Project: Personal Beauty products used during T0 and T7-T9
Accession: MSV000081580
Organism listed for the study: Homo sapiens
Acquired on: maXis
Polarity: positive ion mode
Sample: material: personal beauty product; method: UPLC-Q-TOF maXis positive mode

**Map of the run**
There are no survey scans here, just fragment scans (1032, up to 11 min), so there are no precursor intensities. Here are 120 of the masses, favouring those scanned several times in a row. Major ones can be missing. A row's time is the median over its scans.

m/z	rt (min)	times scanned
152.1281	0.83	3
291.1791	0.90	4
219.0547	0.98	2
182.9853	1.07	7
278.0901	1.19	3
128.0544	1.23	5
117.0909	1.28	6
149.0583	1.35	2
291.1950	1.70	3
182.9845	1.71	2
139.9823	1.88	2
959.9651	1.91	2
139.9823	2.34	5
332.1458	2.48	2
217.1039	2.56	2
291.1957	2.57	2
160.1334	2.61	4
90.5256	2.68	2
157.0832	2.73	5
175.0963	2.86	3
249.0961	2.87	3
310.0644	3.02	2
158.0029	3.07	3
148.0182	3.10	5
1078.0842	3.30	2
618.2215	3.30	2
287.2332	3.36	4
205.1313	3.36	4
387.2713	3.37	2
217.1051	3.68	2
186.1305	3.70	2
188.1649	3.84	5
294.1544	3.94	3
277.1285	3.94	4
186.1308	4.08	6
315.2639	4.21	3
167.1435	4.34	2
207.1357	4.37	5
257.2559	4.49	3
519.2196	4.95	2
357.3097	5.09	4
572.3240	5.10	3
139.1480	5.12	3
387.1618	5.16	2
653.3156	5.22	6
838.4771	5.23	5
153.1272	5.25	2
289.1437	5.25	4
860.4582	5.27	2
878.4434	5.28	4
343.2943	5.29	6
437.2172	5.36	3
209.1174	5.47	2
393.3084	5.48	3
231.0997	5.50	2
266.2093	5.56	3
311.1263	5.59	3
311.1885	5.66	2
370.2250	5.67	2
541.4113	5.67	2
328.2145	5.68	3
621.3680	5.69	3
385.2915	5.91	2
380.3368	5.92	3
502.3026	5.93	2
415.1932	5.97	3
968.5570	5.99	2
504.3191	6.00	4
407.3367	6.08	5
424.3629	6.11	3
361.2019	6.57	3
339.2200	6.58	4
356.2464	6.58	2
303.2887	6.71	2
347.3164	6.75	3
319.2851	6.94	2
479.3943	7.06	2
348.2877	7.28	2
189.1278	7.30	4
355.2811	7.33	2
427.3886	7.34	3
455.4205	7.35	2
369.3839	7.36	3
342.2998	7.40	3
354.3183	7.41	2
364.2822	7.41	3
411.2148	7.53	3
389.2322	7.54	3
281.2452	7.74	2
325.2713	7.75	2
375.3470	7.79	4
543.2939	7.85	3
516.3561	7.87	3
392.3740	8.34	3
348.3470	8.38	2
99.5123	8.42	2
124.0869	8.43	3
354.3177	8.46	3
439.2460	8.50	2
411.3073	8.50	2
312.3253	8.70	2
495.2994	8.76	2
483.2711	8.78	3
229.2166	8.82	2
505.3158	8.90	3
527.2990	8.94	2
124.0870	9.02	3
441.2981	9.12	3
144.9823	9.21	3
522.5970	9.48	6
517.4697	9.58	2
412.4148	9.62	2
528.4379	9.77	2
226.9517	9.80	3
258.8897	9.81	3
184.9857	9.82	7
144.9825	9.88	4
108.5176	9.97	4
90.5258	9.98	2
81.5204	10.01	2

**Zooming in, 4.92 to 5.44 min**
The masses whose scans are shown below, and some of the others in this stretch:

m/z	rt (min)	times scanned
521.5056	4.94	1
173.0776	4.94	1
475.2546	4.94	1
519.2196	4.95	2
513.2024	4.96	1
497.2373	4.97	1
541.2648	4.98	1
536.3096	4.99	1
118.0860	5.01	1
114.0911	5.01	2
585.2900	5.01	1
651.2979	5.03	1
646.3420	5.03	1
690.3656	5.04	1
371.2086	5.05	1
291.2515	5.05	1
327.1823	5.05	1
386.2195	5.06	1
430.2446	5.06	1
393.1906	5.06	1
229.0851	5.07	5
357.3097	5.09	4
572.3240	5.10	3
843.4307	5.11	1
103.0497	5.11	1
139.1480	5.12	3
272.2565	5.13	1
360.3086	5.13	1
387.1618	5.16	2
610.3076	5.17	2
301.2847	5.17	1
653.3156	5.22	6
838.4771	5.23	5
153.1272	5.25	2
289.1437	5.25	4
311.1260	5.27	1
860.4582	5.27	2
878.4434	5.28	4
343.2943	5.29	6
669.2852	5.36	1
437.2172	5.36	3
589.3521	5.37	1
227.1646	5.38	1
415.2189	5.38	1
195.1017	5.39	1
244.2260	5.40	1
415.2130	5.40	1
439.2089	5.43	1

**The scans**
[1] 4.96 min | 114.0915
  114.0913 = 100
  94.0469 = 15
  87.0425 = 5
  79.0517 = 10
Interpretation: Best ion formula, uncertain: C6H12NO+.

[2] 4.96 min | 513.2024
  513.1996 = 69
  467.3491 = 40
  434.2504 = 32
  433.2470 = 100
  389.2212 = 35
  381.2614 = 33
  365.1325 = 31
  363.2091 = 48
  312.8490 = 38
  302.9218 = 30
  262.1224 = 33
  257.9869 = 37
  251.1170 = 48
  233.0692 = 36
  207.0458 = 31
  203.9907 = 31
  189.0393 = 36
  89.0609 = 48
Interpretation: Precursor loses SO3 to 433.2470. Small ions: 89.0609 C4H9O2+. Possible markers: 89.0609 (polyethylene glycol unit). No formula scored well. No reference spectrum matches.

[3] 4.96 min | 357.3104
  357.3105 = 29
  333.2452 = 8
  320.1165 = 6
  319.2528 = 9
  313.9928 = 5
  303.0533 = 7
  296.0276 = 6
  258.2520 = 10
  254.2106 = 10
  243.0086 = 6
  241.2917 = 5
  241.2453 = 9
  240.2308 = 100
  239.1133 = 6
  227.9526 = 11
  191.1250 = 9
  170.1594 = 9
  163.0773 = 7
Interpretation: Best ion formula, uncertain: C20H41N2O3+. This scan alone may not settle the call.
Fragment ions:
  240.2308 C15H30NO+
  254.2106 C15H28NO2+
  357.3105 C20H41N2O3+ (precursor)
Possible structures for C20H40N2O3 [M+H]+ (probability):
  carboxymethyl-dimethyl-[3-(tridecanoylamino)propyl]azanium, CCCCCCCCCCCCC(=O)NCCC[N+](C)(C)CC(=O)[O-], p=0.36
  not listed, p=0.64

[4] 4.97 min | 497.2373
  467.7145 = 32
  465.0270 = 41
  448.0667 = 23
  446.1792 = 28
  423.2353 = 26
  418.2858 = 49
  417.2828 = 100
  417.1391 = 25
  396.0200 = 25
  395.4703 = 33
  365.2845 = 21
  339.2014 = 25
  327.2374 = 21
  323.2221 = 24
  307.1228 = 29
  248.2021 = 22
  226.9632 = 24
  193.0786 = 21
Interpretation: Precursor loses C2H2O3 to 423.2353, SO3 to 417.2828. No formula scored well. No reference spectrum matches.

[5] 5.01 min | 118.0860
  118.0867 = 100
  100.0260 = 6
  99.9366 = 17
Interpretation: Best ion formula, uncertain: C5H12NO2+. This scan alone may not settle the call.

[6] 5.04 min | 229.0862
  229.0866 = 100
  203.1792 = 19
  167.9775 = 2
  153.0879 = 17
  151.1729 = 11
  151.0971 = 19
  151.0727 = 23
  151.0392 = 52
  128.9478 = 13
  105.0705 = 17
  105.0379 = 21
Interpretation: [M+H]+ of C14H12O3; best candidate, uncertain: oxybenzone, COc1ccc(C(=O)c2ccccc2)c(O)c1.

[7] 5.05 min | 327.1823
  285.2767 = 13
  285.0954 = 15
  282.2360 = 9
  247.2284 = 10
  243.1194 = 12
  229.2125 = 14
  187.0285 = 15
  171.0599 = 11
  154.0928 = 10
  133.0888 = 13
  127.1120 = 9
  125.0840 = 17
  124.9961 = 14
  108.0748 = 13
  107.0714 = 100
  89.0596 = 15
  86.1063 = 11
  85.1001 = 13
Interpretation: Small ions: 89.0596 C4H9O2+, 85.1001 C6H13+. Possible markers: 89.0596 (polyethylene glycol unit). No formula scored well. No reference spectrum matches.

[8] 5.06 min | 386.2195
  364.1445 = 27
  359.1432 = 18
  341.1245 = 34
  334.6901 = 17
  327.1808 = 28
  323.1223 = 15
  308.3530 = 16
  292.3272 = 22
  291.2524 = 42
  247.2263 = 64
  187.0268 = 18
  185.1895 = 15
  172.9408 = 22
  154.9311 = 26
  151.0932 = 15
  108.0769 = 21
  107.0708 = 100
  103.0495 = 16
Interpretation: Small ions: 103.0495 C3H7N2O2+. No formula scored well. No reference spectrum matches.

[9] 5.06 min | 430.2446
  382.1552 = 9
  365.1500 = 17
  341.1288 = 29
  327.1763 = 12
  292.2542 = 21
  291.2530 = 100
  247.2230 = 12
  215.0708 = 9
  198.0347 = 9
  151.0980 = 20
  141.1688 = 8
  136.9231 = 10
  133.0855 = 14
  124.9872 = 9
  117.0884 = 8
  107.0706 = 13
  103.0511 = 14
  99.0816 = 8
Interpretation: Small ions: 107.0706 C4H11O3+, 99.0816 C6H11O+. No formula scored well. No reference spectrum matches.

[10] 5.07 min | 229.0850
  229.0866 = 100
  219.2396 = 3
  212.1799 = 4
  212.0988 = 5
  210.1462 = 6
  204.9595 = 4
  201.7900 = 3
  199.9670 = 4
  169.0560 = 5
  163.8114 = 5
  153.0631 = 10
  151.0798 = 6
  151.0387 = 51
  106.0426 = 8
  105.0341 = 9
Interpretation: Tentatively oxybenzone, COc1ccc(C(=O)c2ccccc2)c(O)c1 or a related isomer (C14H12O3, [M+H]+).
Fragment ions:
  105.0341 C7H5O+
  151.0387 C8H7O3+
  229.0866 C14H13O3+ (precursor)
Possible structures for C14H12O3 [M+H]+ (probability):
  oxybenzone, COc1ccc(C(=O)c2ccccc2)c(O)c1, p=0.44
  not listed, p=0.56

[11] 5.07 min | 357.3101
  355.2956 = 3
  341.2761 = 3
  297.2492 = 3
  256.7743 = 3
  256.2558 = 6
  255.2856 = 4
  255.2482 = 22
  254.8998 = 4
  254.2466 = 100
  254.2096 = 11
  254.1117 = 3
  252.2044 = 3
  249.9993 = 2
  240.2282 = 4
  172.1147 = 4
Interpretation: Best ion formula, uncertain: C20H41N2O3+. This scan alone may not settle the call.
Fragment ions:
  254.2096 C15H28NO2+
  254.2466 C16H32NO+
Possible structures for C20H40N2O3 [M+H]+ (probability):
  carboxymethyl-dimethyl-[3-(tridecanoylamino)propyl]azanium, CCCCCCCCCCCCC(=O)NCCC[N+](C)(C)CC(=O)[O-], p=0.36
  not listed, p=0.64

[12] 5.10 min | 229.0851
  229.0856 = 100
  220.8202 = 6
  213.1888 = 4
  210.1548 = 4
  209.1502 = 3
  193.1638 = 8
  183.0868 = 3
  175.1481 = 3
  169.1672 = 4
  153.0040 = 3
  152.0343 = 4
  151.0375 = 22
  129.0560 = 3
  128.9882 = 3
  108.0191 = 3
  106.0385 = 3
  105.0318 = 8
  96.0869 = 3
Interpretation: Ion C14H13O3+, likely [M+H]+ of C14H12O3; structure open.

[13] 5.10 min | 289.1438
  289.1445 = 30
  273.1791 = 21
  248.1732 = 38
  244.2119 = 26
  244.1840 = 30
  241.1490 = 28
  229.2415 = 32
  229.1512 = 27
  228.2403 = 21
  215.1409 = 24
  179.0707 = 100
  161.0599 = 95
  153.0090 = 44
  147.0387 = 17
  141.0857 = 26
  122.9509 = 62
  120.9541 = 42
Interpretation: Best ion formula, uncertain: C17H21O4+. Much of the strong signal is not assigned to this ion.

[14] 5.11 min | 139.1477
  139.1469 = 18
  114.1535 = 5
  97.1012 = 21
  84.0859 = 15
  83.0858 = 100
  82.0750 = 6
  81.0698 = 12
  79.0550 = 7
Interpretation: Composition C10H19+; not identified further.
Fragment ions:
  81.0698 C6H9+
  83.0858 C6H11+
  97.1012 C7H13+
  139.1469 C10H19+ (precursor)
Possible structures for C10H20O [M+H-H2O]+ (probability):
  2,7-dimethyloct-6-en-2-ol, CC(C)=CCCCC(C)(C)O, p=0.08
  1,2,4,4-tetramethylcyclohexan-1-ol, CC1CC(C)(C)CCC1(C)O, p=0.05
  Menthol(-), CC1CCC(C(C)C)C(O)C1, p=0.04
  not listed, p=0.83

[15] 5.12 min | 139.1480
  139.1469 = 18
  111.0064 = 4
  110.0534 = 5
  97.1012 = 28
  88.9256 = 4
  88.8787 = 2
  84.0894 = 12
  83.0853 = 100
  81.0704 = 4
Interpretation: Composition C10H19+; not identified further.
Fragment ions:
  81.0704 C6H9+
  83.0853 C6H11+
  97.1012 C7H13+
  139.1469 C10H19+ (precursor)
Possible structures for C10H20O [M+H-H2O]+ (probability):
  2,7-dimethyloct-6-en-2-ol, CC(C)=CCCCC(C)(C)O, p=0.08
  1,2,4,4-tetramethylcyclohexan-1-ol, CC1CC(C)(C)CCC1(C)O, p=0.05
  Menthol(-), CC1CCC(C(C)C)C(O)C1, p=0.04
  not listed, p=0.83

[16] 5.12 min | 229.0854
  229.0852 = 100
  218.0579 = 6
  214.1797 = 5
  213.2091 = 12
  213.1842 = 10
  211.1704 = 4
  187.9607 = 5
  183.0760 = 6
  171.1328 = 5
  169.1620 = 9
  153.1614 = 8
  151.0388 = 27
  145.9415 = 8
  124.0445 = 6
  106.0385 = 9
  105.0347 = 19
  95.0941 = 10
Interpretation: Tentatively oxybenzone, COc1ccc(C(=O)c2ccccc2)c(O)c1 or a related isomer (C14H12O3, [M+H]+).

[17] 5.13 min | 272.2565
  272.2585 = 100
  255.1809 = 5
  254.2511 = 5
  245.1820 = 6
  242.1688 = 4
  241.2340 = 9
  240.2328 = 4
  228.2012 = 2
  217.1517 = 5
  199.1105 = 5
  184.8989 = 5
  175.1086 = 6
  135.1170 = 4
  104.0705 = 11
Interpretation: Best ion formula, uncertain: C16H34NO2+. This scan alone may not settle the call.

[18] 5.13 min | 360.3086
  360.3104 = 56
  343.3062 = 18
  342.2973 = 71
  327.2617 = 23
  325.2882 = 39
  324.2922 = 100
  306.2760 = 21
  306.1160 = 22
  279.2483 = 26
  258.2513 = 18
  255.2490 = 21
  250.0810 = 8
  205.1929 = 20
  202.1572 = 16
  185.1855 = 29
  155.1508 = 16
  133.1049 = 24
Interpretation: Best ion formula, uncertain: C20H42NO4+. This scan alone may not settle the call.

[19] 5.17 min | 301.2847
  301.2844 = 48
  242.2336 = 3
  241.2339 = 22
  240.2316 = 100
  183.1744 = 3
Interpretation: Tentatively lauramidopropyl dimethylamine oxide, CCCCCCCCCCCC(=O)NCCC[N+](C)(C)[O-] or a related isomer (C17H36N2O2, [M+H]+). This scan alone may not settle the call.
Fragment ions:
  240.2316 C15H30NO+
  301.2844 C17H37N2O2+ (precursor)

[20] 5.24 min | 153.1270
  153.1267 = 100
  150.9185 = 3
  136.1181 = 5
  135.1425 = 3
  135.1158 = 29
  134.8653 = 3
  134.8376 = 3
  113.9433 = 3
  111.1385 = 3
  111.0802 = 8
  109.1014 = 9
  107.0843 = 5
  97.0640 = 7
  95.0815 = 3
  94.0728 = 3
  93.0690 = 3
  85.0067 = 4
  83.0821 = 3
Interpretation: Composition C10H17O+; not identified further.
Fragment ions:
  93.0690 C7H9+
  97.0640 C6H9O+
  107.0843 C8H11+
  109.1014 C8H13+
  111.0802 C7H11O+
  135.1158 C10H15+
  153.1267 C10H17O+ (precursor)
Possible structures (probability):
  Pulegone, CC(C)=C1CCC(C)CC1=O as [M+H]+, p=0.20
  dihydrocarvone, C=C(C)C1CCC(C)C(=O)C1 as [M+H]+, p=0.09
  gamma-Decalactone, CCCCCCC1CCC(=O)O1 as [M+H-H2O]+, p=0.05
  not listed, p=0.66

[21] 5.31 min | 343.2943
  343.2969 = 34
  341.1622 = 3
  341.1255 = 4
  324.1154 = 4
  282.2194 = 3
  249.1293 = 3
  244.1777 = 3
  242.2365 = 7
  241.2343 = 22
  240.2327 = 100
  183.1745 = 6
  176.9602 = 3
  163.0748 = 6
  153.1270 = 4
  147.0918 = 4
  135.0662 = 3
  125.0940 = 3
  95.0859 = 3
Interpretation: Composition C19H39N2O3+; not identified further. Class: Carboxylic acids and derivatives.
Fragment ions:
  153.1270 C10H17O+
  163.0748 C10H11O2+
  183.1745 C12H23O+
  240.2327 C15H30NO+
  343.2969 C19H39N2O3+ (precursor)

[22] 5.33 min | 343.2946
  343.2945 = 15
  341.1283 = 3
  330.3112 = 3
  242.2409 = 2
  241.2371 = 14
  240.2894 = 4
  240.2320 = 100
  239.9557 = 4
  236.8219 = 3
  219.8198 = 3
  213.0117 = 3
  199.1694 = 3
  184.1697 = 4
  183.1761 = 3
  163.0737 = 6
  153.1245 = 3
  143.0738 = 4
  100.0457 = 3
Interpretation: Composition C19H39N2O3+; not identified further. Class: Carboxylic acids and derivatives. This scan alone may not settle the call.
Fragment ions:
  240.2320 C15H30NO+
  343.2945 C19H39N2O3+ (precursor)

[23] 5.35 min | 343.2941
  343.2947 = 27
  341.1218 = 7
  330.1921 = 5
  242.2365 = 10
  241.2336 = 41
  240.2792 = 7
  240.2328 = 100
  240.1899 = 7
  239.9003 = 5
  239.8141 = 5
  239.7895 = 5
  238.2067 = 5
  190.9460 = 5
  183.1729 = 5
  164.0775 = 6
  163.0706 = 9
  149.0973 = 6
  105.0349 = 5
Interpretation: Composition C19H39N2O3+; not identified further. This scan alone may not settle the call.
Fragment ions:
  149.0973 C10H13O+
  183.1729 C12H23O+
  240.2328 C15H30NO+
  343.2947 C19H39N2O3+ (precursor)

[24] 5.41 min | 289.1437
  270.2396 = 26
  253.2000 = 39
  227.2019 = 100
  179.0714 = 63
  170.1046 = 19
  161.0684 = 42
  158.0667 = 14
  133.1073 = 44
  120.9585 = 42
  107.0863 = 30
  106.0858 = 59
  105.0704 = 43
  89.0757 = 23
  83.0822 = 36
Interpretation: Small ions: 107.0863 C8H11+, 106.0858 C4H12NO2+, 105.0704 C8H9+. No formula scored well. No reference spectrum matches.

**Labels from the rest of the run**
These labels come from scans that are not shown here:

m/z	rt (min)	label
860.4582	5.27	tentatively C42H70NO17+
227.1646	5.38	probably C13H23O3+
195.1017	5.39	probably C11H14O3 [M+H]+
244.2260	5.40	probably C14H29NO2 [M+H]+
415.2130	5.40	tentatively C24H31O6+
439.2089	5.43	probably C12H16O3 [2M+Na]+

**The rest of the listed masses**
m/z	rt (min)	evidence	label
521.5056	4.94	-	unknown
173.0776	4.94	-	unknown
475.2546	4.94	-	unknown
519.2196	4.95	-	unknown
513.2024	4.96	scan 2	unknown
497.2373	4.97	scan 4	unknown
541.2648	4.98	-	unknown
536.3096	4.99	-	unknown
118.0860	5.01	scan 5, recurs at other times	tentatively C5H12NO2+ (perhaps background, or a peak's tail)
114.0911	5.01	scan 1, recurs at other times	tentatively C6H12NO+ (perhaps background, or a peak's tail)
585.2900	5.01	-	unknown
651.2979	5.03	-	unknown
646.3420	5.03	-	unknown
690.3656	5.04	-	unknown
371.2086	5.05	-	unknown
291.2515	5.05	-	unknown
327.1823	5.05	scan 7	unknown
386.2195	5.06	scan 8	unknown
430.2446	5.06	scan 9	unknown
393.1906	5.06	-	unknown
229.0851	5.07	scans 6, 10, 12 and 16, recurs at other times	tentatively oxybenzone, C14H12O3 [M+H]+ (perhaps background, or a peak's tail)
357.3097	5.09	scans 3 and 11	tentatively C20H41N2O3+
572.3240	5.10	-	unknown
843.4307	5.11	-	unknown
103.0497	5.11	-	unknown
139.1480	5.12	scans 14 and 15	C10H19+
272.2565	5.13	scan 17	tentatively C16H34NO2+
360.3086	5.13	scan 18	tentatively C20H42NO4+
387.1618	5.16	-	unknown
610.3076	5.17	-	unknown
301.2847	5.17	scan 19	tentatively lauramidopropyl dimethylamine oxide or an isomer, C17H36N2O2 [M+H]+, usually a lab contaminant
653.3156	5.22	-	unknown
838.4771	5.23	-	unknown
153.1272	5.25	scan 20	C10H17O+
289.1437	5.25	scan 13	tentatively C17H21O4+ (the spectrum may be mixed)
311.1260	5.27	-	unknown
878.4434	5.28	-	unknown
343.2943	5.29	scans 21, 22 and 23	C19H39N2O3+
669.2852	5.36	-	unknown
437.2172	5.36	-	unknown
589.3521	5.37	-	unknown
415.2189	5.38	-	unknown